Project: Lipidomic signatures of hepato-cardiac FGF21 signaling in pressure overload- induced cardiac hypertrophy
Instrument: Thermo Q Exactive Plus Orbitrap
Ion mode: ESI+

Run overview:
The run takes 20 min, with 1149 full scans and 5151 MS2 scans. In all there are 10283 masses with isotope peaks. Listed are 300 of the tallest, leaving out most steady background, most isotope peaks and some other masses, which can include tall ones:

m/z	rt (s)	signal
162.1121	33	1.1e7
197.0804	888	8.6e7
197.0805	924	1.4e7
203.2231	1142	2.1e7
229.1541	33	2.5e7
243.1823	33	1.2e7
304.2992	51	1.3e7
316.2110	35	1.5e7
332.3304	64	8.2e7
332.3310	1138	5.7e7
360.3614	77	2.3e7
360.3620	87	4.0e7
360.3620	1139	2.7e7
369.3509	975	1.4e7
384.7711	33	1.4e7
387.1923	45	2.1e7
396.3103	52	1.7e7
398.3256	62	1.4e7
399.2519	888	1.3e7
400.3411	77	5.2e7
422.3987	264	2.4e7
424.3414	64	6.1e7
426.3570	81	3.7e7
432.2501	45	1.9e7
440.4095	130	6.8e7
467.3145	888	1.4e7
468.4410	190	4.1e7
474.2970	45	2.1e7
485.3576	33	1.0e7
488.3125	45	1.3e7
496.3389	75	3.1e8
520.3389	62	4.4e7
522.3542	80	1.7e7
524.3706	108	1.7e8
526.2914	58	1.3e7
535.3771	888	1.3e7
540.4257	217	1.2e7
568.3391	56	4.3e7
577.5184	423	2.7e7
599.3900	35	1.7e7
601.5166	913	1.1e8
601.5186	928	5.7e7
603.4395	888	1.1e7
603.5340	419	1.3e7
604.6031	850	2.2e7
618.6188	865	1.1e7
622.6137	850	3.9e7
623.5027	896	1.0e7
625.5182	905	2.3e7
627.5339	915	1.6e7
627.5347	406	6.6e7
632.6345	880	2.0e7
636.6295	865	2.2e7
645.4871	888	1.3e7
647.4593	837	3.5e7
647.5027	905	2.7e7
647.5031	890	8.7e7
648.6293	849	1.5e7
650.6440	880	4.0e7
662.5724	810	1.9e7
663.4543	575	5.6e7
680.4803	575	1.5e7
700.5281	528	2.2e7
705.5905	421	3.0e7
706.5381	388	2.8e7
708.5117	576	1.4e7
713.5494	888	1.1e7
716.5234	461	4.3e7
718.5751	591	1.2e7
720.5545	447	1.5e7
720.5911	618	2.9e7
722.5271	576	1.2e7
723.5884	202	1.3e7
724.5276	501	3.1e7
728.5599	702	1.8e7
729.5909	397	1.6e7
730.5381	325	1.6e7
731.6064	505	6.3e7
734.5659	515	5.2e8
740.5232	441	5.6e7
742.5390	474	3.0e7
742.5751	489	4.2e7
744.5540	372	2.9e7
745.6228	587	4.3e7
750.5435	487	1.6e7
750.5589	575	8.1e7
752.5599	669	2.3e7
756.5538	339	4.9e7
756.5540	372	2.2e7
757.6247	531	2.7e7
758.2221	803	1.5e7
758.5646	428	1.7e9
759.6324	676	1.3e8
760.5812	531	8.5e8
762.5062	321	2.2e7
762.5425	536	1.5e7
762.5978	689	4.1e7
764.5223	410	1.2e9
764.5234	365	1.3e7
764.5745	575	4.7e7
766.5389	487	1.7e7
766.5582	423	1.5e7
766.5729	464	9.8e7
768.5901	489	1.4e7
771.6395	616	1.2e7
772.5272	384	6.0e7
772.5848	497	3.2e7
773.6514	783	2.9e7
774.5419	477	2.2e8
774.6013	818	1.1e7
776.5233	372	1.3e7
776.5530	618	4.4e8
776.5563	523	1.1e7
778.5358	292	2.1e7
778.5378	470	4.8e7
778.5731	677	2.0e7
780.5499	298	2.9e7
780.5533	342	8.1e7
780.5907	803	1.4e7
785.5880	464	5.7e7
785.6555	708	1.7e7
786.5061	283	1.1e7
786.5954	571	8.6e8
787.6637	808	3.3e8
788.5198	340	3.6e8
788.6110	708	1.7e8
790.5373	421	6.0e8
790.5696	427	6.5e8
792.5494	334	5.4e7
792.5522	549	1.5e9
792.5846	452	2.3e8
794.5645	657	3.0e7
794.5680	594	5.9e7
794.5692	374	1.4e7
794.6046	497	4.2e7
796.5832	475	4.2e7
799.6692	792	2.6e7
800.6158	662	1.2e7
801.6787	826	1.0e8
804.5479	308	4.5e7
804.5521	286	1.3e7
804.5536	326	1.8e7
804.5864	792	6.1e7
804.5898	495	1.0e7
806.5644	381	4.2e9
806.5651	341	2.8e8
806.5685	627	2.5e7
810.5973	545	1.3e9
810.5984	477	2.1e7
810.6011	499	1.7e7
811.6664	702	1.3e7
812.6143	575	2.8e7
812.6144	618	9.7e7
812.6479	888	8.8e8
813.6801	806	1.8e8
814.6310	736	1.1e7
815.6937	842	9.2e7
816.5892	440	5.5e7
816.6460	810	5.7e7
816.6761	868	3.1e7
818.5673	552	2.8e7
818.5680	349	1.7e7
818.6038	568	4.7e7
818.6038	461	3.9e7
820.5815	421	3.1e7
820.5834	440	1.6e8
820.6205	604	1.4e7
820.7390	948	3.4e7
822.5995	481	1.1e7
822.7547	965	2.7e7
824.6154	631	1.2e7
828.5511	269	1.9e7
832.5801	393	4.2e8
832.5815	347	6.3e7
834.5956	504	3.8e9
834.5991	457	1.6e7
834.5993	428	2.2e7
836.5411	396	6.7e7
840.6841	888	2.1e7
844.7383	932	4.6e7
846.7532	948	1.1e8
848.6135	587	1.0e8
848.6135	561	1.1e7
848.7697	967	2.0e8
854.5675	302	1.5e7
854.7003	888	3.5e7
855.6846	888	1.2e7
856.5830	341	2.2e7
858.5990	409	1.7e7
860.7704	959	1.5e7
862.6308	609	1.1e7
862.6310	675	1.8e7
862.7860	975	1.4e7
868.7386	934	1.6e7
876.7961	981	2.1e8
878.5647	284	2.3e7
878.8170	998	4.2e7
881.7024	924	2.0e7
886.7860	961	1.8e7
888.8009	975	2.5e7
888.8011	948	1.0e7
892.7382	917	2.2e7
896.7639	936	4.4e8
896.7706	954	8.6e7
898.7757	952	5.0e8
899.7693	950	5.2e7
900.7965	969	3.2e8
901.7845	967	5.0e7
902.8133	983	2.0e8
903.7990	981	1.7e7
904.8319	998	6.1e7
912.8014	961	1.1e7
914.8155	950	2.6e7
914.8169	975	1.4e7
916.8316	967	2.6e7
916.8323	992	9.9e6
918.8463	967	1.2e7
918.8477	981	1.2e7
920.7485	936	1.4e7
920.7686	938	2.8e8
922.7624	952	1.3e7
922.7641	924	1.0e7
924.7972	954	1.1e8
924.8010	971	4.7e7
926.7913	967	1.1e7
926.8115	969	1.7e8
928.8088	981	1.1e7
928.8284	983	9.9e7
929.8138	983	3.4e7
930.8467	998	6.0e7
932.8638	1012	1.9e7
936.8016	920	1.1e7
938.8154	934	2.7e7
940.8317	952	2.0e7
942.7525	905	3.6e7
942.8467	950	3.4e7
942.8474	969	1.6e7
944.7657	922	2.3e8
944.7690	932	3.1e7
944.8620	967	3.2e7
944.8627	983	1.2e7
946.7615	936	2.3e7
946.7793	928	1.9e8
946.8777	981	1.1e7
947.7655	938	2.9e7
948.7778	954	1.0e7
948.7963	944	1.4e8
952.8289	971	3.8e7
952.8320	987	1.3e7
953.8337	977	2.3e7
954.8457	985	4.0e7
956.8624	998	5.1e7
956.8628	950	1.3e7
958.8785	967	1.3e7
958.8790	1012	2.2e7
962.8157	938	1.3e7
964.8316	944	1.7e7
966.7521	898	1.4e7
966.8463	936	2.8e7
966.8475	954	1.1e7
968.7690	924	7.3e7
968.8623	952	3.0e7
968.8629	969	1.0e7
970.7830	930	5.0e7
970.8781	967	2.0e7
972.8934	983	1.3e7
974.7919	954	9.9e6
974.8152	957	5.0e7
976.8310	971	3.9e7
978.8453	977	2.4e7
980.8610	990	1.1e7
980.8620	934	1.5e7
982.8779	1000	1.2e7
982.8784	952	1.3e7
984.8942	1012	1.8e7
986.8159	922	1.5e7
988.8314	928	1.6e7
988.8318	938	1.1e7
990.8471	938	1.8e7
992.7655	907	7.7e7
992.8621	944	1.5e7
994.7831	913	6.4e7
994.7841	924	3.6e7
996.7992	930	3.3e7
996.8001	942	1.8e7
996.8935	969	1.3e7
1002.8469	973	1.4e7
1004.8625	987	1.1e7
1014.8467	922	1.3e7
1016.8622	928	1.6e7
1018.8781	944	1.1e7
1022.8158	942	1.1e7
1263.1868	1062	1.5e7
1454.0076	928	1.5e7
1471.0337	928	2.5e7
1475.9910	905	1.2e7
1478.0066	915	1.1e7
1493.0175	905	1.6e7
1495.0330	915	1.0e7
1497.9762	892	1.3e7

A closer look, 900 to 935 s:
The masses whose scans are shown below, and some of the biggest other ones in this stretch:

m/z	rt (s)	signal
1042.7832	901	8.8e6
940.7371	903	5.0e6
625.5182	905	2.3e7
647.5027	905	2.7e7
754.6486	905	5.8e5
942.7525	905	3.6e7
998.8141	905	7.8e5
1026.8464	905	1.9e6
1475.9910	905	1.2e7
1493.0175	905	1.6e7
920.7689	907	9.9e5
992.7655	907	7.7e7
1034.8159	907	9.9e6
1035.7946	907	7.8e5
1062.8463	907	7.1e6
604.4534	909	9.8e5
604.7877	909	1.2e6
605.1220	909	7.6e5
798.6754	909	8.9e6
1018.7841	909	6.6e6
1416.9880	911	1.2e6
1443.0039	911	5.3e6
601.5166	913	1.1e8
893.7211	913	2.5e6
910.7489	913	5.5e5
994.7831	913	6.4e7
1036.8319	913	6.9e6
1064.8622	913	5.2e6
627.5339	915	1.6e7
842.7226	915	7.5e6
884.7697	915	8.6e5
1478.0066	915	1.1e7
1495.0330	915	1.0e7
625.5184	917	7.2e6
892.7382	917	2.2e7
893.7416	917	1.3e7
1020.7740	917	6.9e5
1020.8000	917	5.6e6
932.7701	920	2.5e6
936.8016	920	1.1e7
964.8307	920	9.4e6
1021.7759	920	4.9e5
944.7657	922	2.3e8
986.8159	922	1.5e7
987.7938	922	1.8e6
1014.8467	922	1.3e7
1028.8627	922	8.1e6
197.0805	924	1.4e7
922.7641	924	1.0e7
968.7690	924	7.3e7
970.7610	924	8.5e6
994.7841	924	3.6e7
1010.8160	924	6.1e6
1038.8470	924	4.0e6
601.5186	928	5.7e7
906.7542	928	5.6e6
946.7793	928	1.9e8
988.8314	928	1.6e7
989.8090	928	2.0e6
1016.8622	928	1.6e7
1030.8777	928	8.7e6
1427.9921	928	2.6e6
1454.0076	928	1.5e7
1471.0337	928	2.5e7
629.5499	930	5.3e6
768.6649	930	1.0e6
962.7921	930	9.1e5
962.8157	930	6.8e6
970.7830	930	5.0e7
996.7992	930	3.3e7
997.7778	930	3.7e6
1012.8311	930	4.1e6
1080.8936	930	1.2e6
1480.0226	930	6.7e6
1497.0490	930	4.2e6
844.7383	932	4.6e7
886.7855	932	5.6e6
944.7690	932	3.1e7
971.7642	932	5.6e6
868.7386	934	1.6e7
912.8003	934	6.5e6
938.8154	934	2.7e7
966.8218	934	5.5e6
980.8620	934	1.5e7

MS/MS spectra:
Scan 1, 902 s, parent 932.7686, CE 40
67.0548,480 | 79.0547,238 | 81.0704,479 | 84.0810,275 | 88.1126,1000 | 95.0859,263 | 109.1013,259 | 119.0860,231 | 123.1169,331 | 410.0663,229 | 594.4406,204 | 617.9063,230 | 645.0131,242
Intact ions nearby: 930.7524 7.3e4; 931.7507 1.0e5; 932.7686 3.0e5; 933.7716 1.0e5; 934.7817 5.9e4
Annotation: Tentative composition C60H102NO6+. Estimated probability 0.71.
Fragment ions: m/z 67.0548 C5H7+ | m/z 79.0547 C6H7+ | m/z 81.0704 C6H9+ | m/z 95.0859 C7H11+ | m/z 109.1013 C8H13+ | m/z 119.0860 C9H11+ | m/z 123.1169 C9H15+

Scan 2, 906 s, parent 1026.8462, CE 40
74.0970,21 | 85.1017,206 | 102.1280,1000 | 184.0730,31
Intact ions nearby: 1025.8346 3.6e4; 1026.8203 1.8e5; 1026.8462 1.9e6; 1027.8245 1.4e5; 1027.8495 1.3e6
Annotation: Fragments with one fitting formula: 102.1280 C6H16N+, 85.1017 C6H13+.

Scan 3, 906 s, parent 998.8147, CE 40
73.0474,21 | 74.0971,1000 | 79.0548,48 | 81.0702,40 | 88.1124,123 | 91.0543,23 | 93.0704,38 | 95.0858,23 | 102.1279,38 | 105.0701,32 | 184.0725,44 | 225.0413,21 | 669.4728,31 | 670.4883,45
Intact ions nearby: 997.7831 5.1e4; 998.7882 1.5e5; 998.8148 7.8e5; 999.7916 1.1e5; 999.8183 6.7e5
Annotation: Fragments with one fitting formula: 88.1124 C5H14N+, 74.0971 C4H12N+.

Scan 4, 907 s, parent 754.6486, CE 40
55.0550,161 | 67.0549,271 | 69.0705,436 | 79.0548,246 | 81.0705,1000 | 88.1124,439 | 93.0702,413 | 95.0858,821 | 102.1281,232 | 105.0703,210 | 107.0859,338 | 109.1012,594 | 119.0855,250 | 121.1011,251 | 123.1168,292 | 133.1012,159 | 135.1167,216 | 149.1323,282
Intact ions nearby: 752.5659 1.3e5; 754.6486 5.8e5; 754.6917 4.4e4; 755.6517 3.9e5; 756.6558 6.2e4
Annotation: Candidate ion formulas, none certain: C52H84NO2+, score 0.55; C45H89NO5P+, score 0.13. If C52H84NO2+: assigned product ions: 149.1323 C11H17+, 135.1167 C10H15+, 133.1012 C10H13+, 123.1168 C9H15+, 121.1011 C9H13+, 119.0855 C9H11+, 109.1012 C8H13+, 107.0859 C8H11+, 105.0703 C8H9+, 95.0858 C7H11+, 93.0702 C7H9+, 81.0705 C6H9+, 79.0548 C6H7+, 69.0705 C5H9+, 67.0549 C5H7+, 55.0550 C4H7+.

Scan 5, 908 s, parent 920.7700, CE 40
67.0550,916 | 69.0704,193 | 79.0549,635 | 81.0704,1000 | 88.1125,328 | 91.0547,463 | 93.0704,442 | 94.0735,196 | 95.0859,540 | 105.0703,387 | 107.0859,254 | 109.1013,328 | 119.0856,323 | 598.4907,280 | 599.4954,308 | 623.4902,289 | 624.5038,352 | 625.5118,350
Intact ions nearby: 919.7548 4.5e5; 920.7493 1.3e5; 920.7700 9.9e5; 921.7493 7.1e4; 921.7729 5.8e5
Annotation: Tentative composition C59H102NO6+. Estimated probability 0.75.
Fragment ions: m/z 67.0550 C5H7+ | m/z 69.0704 C5H9+ | m/z 79.0549 C6H7+ | m/z 81.0704 C6H9+ | m/z 91.0547 C7H7+ | m/z 93.0704 C7H9+ | m/z 95.0859 C7H11+ | m/z 105.0703 C8H9+ | m/z 107.0859 C8H11+ | m/z 109.1013 C8H13+ | m/z 119.0856 C9H11+ | m/z 599.4954 C38H65NO4+• | m/z 623.4902 C40H65NO4+• | m/z 624.5038 C40H66NO4+ | m/z 625.5118 C40H67NO4+•

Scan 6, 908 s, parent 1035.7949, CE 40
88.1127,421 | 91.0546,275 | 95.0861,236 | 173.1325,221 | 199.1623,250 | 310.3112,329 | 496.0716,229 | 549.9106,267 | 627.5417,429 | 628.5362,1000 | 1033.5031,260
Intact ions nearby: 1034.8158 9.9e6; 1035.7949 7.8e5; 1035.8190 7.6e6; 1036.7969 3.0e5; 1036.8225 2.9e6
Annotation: Fragments with one fitting formula: 173.1325 C13H17+, 95.0861 C7H11+, 91.0546 C7H7+, 88.1127 C5H14N+. The spectrum may be mixed.

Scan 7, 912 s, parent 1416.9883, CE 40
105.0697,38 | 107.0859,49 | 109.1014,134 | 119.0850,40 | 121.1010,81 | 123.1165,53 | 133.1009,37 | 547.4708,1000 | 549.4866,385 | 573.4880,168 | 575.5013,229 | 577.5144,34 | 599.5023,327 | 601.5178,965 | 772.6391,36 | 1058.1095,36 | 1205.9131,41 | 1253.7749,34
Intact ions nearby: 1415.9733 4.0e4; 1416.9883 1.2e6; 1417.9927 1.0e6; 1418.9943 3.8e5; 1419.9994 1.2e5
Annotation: Tentative composition C77H144NO17P2+. Some main peaks are unassigned, so the spectrum may be mixed.

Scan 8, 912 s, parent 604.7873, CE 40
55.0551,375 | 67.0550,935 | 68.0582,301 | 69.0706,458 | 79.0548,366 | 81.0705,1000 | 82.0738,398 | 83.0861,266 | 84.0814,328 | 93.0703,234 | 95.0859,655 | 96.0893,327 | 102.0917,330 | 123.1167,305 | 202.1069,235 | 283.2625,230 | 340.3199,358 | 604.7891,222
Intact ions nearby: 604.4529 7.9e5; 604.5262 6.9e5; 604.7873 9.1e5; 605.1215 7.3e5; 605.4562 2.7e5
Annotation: Fragments with one fitting formula: 123.1167 C9H15+, 95.0859 C7H11+, 93.0703 C7H9+, 84.0814 C5H10N+, 83.0861 C6H11+, 81.0705 C6H9+, 79.0548 C6H7+, 69.0706 C5H9+, 67.0550 C5H7+, 55.0551 C4H7+. The spectrum may be mixed.

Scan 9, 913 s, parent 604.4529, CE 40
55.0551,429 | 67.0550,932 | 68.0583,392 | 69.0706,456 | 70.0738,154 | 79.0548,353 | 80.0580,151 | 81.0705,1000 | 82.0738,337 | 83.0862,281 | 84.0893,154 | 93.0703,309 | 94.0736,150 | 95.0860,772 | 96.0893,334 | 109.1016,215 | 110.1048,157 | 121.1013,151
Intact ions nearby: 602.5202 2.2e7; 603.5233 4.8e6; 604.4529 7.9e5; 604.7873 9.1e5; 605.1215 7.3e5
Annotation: Fragments with one fitting formula: 121.1013 C9H13+, 109.1016 C8H13+, 95.0860 C7H11+, 93.0703 C7H9+, 83.0862 C6H11+, 81.0705 C6H9+, 79.0548 C6H7+, 69.0706 C5H9+, 67.0550 C5H7+, 55.0551 C4H7+. Candidate ion formulas, none certain: C36H62NO6+, score 0.17. The spectrum may be mixed.

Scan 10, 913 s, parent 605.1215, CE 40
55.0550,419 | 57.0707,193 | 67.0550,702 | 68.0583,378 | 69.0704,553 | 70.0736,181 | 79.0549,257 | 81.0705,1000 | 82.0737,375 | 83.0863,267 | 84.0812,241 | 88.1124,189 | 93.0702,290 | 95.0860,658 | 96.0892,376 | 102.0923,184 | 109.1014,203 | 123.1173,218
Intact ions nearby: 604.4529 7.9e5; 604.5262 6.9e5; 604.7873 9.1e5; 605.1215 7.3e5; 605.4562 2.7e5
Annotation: Fragments with one fitting formula: 123.1173 C9H15+, 109.1014 C8H13+, 102.0923 C5H12NO+, 95.0860 C7H11+, 93.0702 C7H9+, 88.1124 C5H14N+, 84.0812 C5H10N+, 83.0863 C6H11+, 81.0705 C6H9+, 79.0549 C6H7+, 69.0704 C5H9+, 67.0550 C5H7+, 57.0707 C4H9+, 55.0550 C4H7+. The spectrum may be mixed.

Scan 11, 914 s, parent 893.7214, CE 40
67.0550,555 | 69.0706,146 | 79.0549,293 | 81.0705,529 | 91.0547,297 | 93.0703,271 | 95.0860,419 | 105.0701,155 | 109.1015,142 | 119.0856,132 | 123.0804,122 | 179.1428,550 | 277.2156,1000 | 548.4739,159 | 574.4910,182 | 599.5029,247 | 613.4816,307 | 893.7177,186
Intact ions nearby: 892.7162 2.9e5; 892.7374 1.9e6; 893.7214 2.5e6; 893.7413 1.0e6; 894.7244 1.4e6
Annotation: Tentative composition C55H98NaO7+.
Fragment ions: m/z 67.0550 C5H7+ | m/z 69.0706 C5H9+ | m/z 79.0549 C6H7+ | m/z 81.0705 C6H9+ | m/z 91.0547 C7H7+ | m/z 93.0703 C7H9+ | m/z 95.0860 C7H11+ | m/z 105.0701 C8H9+ | m/z 109.1015 C8H13+ | m/z 119.0856 C9H11+ | m/z 123.0804 C8H11O+ | m/z 179.1428 C12H19O+ | m/z 893.7177 precursor

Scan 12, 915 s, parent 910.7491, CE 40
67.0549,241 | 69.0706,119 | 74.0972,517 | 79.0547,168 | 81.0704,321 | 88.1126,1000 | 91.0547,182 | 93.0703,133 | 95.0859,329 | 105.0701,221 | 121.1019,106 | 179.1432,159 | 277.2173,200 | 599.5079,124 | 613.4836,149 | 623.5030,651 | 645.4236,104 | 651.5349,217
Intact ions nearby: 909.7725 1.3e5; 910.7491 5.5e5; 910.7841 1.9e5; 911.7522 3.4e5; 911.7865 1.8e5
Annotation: Tentative composition C57H100NO7+. The call may need more than this one scan. Estimated probability 0.65.
Fragment ions: m/z 67.0549 C5H7+ | m/z 69.0706 C5H9+ | m/z 79.0547 C6H7+ | m/z 81.0704 C6H9+ | m/z 91.0547 C7H7+ | m/z 93.0703 C7H9+ | m/z 95.0859 C7H11+ | m/z 105.0701 C8H9+ | m/z 121.1019 C9H13+ | m/z 179.1432 C12H19O+ | m/z 277.2173 C18H29O2+ | m/z 599.5079 C39H67O4+ | m/z 613.4836 C39H65O5+ | m/z 623.5030 C41H67O4+ | m/z 651.5349 C43H71O4+

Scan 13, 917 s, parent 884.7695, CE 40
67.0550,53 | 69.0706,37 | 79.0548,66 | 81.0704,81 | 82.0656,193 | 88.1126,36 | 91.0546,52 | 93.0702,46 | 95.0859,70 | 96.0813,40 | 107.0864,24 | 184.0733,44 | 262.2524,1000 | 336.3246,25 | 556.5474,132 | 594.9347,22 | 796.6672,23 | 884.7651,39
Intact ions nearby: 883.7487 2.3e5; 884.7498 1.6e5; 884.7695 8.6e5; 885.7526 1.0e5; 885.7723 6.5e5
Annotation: Likely the lipid HexCer 50:3;O2 (C56H105NO8, [M+H-2H2O]+). Estimated probability 0.77.
Fragment ions: m/z 67.0550 C5H7+ | m/z 79.0548 C6H7+ | m/z 81.0704 C6H9+ | m/z 82.0656 C5H8N+ | m/z 91.0546 C7H7+ | m/z 93.0702 C7H9+ | m/z 95.0859 C7H11+ | m/z 262.2524 C18H32N+ | m/z 556.5474 C38H70NO+ | m/z 884.7651 precursor

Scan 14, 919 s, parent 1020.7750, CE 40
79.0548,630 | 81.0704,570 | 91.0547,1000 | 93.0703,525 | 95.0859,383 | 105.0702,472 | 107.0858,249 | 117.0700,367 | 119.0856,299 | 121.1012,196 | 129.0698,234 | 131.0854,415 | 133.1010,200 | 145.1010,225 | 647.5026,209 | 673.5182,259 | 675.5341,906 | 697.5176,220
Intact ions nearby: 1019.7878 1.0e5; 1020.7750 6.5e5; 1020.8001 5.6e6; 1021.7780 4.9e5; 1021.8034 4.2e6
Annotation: Fragments with one fitting formula: 145.1010 C11H13+, 133.1010 C10H13+, 131.0854 C10H11+, 129.0698 C10H9+, 121.1012 C9H13+, 119.0856 C9H11+, 117.0700 C9H9+, 107.0858 C8H11+, 105.0702 C8H9+, 95.0859 C7H11+, 93.0703 C7H9+, 91.0547 C7H7+, 81.0704 C6H9+, 79.0548 C6H7+. The spectrum may be mixed.

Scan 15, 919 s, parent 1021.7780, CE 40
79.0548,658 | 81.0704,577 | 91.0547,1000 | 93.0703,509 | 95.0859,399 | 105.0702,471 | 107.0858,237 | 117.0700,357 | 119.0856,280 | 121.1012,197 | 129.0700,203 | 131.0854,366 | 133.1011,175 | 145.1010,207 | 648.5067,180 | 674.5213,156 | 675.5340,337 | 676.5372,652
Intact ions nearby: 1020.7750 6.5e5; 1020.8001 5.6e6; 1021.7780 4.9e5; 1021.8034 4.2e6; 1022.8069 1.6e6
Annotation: Fragments with one fitting formula: 145.1010 C11H13+, 133.1011 C10H13+, 131.0854 C10H11+, 129.0700 C10H9+, 121.1012 C9H13+, 119.0856 C9H11+, 117.0700 C9H9+, 107.0858 C8H11+, 105.0702 C8H9+, 95.0859 C7H11+, 93.0703 C7H9+, 91.0547 C7H7+, 81.0704 C6H9+, 79.0548 C6H7+. The spectrum may be mixed.

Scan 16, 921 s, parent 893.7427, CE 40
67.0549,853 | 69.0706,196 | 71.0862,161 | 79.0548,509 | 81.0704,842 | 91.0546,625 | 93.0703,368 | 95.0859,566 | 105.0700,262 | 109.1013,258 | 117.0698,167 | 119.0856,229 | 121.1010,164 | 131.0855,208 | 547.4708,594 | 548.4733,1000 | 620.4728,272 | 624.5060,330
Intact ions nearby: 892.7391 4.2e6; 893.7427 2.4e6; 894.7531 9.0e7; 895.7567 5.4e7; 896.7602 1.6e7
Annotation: The ion is C57H98NO6+. The selected precursor is its M+1 isotope peak. Estimated probability 0.98.

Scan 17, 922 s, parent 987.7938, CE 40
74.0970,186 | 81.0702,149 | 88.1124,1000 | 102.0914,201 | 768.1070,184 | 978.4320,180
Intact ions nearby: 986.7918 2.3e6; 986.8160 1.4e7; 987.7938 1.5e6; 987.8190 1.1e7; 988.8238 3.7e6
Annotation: Fragments with one fitting formula: 88.1124 C5H14N+, 81.0702 C6H9+, 74.0970 C4H12N+. The spectrum may be mixed.

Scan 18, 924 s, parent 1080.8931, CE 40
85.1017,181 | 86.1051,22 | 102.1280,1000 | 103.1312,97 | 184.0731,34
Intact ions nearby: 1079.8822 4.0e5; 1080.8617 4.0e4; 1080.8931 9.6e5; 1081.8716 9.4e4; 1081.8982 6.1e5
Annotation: Fragments with one fitting formula: 102.1280 C6H16N+, 85.1017 C6H13+.

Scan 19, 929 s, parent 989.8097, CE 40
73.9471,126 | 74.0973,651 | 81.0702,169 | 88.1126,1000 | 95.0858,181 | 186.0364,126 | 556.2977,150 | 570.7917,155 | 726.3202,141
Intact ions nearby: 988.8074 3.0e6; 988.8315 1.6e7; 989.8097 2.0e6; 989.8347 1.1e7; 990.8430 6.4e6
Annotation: Fragments with one fitting formula: 95.0858 C7H11+, 88.1126 C5H14N+, 81.0702 C6H9+, 74.0973 C4H12N+. The spectrum may be mixed.

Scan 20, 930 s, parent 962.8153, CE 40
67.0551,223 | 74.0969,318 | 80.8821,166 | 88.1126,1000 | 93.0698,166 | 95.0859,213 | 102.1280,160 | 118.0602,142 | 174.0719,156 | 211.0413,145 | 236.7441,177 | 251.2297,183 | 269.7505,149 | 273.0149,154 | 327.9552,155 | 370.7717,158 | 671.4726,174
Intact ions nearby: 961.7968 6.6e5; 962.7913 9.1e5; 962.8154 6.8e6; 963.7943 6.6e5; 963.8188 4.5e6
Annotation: Tentative composition C62H108NO6+. Estimated probability 0.79.
Fragment ions: m/z 67.0551 C5H7+ | m/z 93.0698 C7H9+ | m/z 95.0859 C7H11+

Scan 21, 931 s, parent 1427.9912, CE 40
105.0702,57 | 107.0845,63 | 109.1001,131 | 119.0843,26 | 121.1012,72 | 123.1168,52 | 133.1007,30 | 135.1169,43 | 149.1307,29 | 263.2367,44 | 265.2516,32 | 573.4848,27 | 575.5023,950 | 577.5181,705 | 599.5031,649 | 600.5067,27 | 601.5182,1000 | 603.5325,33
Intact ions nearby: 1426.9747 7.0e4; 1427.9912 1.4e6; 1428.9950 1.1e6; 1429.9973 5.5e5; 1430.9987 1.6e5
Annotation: The ion is C79H145O17P2+. Some main peaks are unassigned, so the spectrum may be mixed.

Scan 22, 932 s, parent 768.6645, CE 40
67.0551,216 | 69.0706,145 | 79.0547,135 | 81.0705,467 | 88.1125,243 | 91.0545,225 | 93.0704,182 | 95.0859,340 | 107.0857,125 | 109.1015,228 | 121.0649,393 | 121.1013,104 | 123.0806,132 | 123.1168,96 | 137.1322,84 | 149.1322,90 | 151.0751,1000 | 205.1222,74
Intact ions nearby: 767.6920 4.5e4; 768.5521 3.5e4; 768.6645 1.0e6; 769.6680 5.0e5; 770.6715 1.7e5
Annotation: Tentative composition C53H86NO2+. A better scan would help confirm this. Estimated probability 0.73.
Fragment ions: m/z 67.0551 C5H7+ | m/z 69.0706 C5H9+ | m/z 79.0547 C6H7+ | m/z 81.0705 C6H9+ | m/z 91.0545 C7H7+ | m/z 93.0704 C7H9+ | m/z 95.0859 C7H11+ | m/z 107.0857 C8H11+ | m/z 109.1015 C8H13+ | m/z 121.0649 C8H9O+ | m/z 121.1013 C9H13+ | m/z 123.0806 C8H11O+ | m/z 123.1168 C9H15+ | m/z 137.1322 C10H17+ | m/z 149.1322 C11H17+ | m/z 151.0751 C9H11O2+ | m/z 205.1222 C13H17O2+

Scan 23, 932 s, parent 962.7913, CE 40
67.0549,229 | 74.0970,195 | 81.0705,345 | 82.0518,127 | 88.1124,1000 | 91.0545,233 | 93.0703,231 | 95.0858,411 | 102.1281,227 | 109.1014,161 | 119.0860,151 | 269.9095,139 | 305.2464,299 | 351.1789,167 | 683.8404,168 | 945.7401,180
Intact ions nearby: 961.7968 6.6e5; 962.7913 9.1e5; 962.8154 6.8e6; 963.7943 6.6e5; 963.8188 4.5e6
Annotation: Fragments with one fitting formula: 119.0860 C9H11+, 109.1014 C8H13+, 102.1281 C6H16N+, 95.0858 C7H11+, 93.0703 C7H9+, 91.0545 C7H7+, 88.1124 C5H14N+, 81.0705 C6H9+, 74.0970 C4H12N+, 67.0549 C5H7+. The spectrum may be mixed.

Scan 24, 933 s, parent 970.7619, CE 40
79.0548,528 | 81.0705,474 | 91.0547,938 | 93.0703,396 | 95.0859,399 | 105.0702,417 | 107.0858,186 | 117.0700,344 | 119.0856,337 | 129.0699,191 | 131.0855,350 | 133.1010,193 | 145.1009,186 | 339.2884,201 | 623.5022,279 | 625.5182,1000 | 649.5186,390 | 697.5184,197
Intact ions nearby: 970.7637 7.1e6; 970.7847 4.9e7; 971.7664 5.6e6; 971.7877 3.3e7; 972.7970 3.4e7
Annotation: Fragments with one fitting formula: 145.1009 C11H13+, 133.1010 C10H13+, 131.0855 C10H11+, 129.0699 C10H9+, 119.0856 C9H11+, 117.0700 C9H9+, 107.0858 C8H11+, 105.0702 C8H9+, 95.0859 C7H11+, 93.0703 C7H9+, 91.0547 C7H7+, 81.0705 C6H9+, 79.0548 C6H7+. The spectrum may be mixed.

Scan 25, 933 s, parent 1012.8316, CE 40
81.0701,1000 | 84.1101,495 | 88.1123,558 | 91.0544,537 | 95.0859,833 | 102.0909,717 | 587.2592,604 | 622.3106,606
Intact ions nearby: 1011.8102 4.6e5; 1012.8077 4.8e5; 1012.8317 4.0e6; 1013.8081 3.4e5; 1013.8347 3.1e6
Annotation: Tentative composition C66H110NO6+. A better scan would help confirm this. Estimated probability 0.69.
Fragment ions: m/z 81.0701 C6H9+ | m/z 91.0544 C7H7+ | m/z 95.0859 C7H11+

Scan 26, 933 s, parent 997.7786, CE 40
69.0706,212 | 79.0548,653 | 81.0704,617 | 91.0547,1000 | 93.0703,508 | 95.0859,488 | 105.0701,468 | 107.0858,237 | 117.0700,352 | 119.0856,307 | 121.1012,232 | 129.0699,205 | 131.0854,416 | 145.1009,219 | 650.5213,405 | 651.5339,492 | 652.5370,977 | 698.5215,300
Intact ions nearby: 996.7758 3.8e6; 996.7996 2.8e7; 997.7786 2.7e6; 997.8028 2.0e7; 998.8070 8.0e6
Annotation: Fragments with one fitting formula: 145.1009 C11H13+, 131.0854 C10H11+, 129.0699 C10H9+, 121.1012 C9H13+, 119.0856 C9H11+, 117.0700 C9H9+, 107.0858 C8H11+, 105.0701 C8H9+, 95.0859 C7H11+, 93.0703 C7H9+, 91.0547 C7H7+, 81.0704 C6H9+, 79.0548 C6H7+, 69.0706 C5H9+. The spectrum may be mixed.

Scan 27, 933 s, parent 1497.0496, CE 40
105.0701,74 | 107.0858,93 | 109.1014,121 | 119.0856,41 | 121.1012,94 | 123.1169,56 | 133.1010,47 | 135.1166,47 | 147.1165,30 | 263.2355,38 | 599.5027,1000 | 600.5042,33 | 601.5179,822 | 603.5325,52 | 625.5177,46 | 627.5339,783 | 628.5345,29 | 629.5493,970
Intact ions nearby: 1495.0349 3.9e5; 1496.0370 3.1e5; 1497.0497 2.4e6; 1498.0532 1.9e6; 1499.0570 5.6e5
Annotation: The ion is C83H152NO17P2+. Some main peaks are unassigned, so the spectrum may be mixed.

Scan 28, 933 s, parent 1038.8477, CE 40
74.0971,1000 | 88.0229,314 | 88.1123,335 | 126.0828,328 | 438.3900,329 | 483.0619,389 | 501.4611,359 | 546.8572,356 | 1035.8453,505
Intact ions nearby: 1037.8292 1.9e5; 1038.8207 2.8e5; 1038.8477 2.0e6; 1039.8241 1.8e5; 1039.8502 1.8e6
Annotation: Tentative composition C68H112NO6+. A better scan would help confirm this.

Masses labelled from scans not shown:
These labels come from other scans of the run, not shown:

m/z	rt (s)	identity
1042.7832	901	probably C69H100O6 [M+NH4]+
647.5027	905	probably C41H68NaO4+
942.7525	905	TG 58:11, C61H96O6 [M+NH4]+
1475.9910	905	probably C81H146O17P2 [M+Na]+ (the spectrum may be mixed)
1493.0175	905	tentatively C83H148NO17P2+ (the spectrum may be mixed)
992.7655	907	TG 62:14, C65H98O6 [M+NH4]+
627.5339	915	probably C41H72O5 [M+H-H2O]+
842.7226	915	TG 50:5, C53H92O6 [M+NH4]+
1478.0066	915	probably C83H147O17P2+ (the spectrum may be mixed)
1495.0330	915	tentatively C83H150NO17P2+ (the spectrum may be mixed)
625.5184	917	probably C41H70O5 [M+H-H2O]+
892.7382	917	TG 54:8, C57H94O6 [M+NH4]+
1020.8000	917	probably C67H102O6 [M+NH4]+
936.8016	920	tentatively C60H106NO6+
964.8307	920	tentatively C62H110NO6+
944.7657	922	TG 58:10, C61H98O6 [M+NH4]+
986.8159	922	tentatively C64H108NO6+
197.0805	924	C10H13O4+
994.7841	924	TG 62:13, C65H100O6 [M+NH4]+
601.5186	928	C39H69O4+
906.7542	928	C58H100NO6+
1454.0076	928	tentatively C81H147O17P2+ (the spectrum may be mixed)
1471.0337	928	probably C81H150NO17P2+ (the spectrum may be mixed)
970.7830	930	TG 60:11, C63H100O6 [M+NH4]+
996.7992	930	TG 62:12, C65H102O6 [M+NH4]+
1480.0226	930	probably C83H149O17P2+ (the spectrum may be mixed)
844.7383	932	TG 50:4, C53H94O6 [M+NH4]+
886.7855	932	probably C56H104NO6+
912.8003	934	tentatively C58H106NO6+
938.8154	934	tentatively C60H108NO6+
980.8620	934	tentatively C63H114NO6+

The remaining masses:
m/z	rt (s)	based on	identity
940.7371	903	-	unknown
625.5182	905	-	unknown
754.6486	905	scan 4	unknown
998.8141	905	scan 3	unknown
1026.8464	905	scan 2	unknown
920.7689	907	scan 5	tentatively C59H102NO6+
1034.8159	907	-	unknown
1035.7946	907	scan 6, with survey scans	probably an isotope peak of 1033.7949
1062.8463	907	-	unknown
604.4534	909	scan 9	unknown
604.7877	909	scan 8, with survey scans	probably an isotope peak of 604.4534
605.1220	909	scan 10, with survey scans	probably an isotope peak of 604.4534
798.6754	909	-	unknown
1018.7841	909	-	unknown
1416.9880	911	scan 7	tentatively C77H144NO17P2+ (the spectrum may be mixed)
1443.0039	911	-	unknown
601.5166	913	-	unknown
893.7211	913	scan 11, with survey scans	probably an isotope peak of 892.7183, and not the ion that its scan alone suggests
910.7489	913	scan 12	tentatively C57H100NO7+
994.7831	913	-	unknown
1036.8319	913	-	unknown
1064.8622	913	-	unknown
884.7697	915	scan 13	likely HexCer 50:3;O2, C56H105NO8 [M+H-2H2O]+
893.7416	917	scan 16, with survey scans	probably an isotope peak of 892.7382
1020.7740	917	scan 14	unknown
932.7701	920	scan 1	tentatively C60H102NO6+
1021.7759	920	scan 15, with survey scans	probably an isotope peak of 1020.7740
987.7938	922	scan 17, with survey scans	probably an isotope peak of 986.7915
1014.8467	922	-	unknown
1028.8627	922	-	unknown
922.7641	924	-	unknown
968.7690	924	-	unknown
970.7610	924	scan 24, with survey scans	probably an isotope peak of 968.7690
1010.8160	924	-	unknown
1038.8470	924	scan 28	tentatively C68H112NO6+
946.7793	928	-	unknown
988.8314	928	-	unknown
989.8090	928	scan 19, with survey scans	probably an isotope peak of 988.8068
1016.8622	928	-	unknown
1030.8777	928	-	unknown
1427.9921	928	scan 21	probably C79H145O17P2+ (the spectrum may be mixed)
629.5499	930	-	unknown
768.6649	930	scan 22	tentatively C53H86NO2+
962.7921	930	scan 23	unknown
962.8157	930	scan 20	tentatively C62H108NO6+
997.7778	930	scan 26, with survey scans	probably an isotope peak of 996.7752
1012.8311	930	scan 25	tentatively C66H110NO6+
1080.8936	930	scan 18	unknown
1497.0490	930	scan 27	probably C83H152NO17P2+ (the spectrum may be mixed)
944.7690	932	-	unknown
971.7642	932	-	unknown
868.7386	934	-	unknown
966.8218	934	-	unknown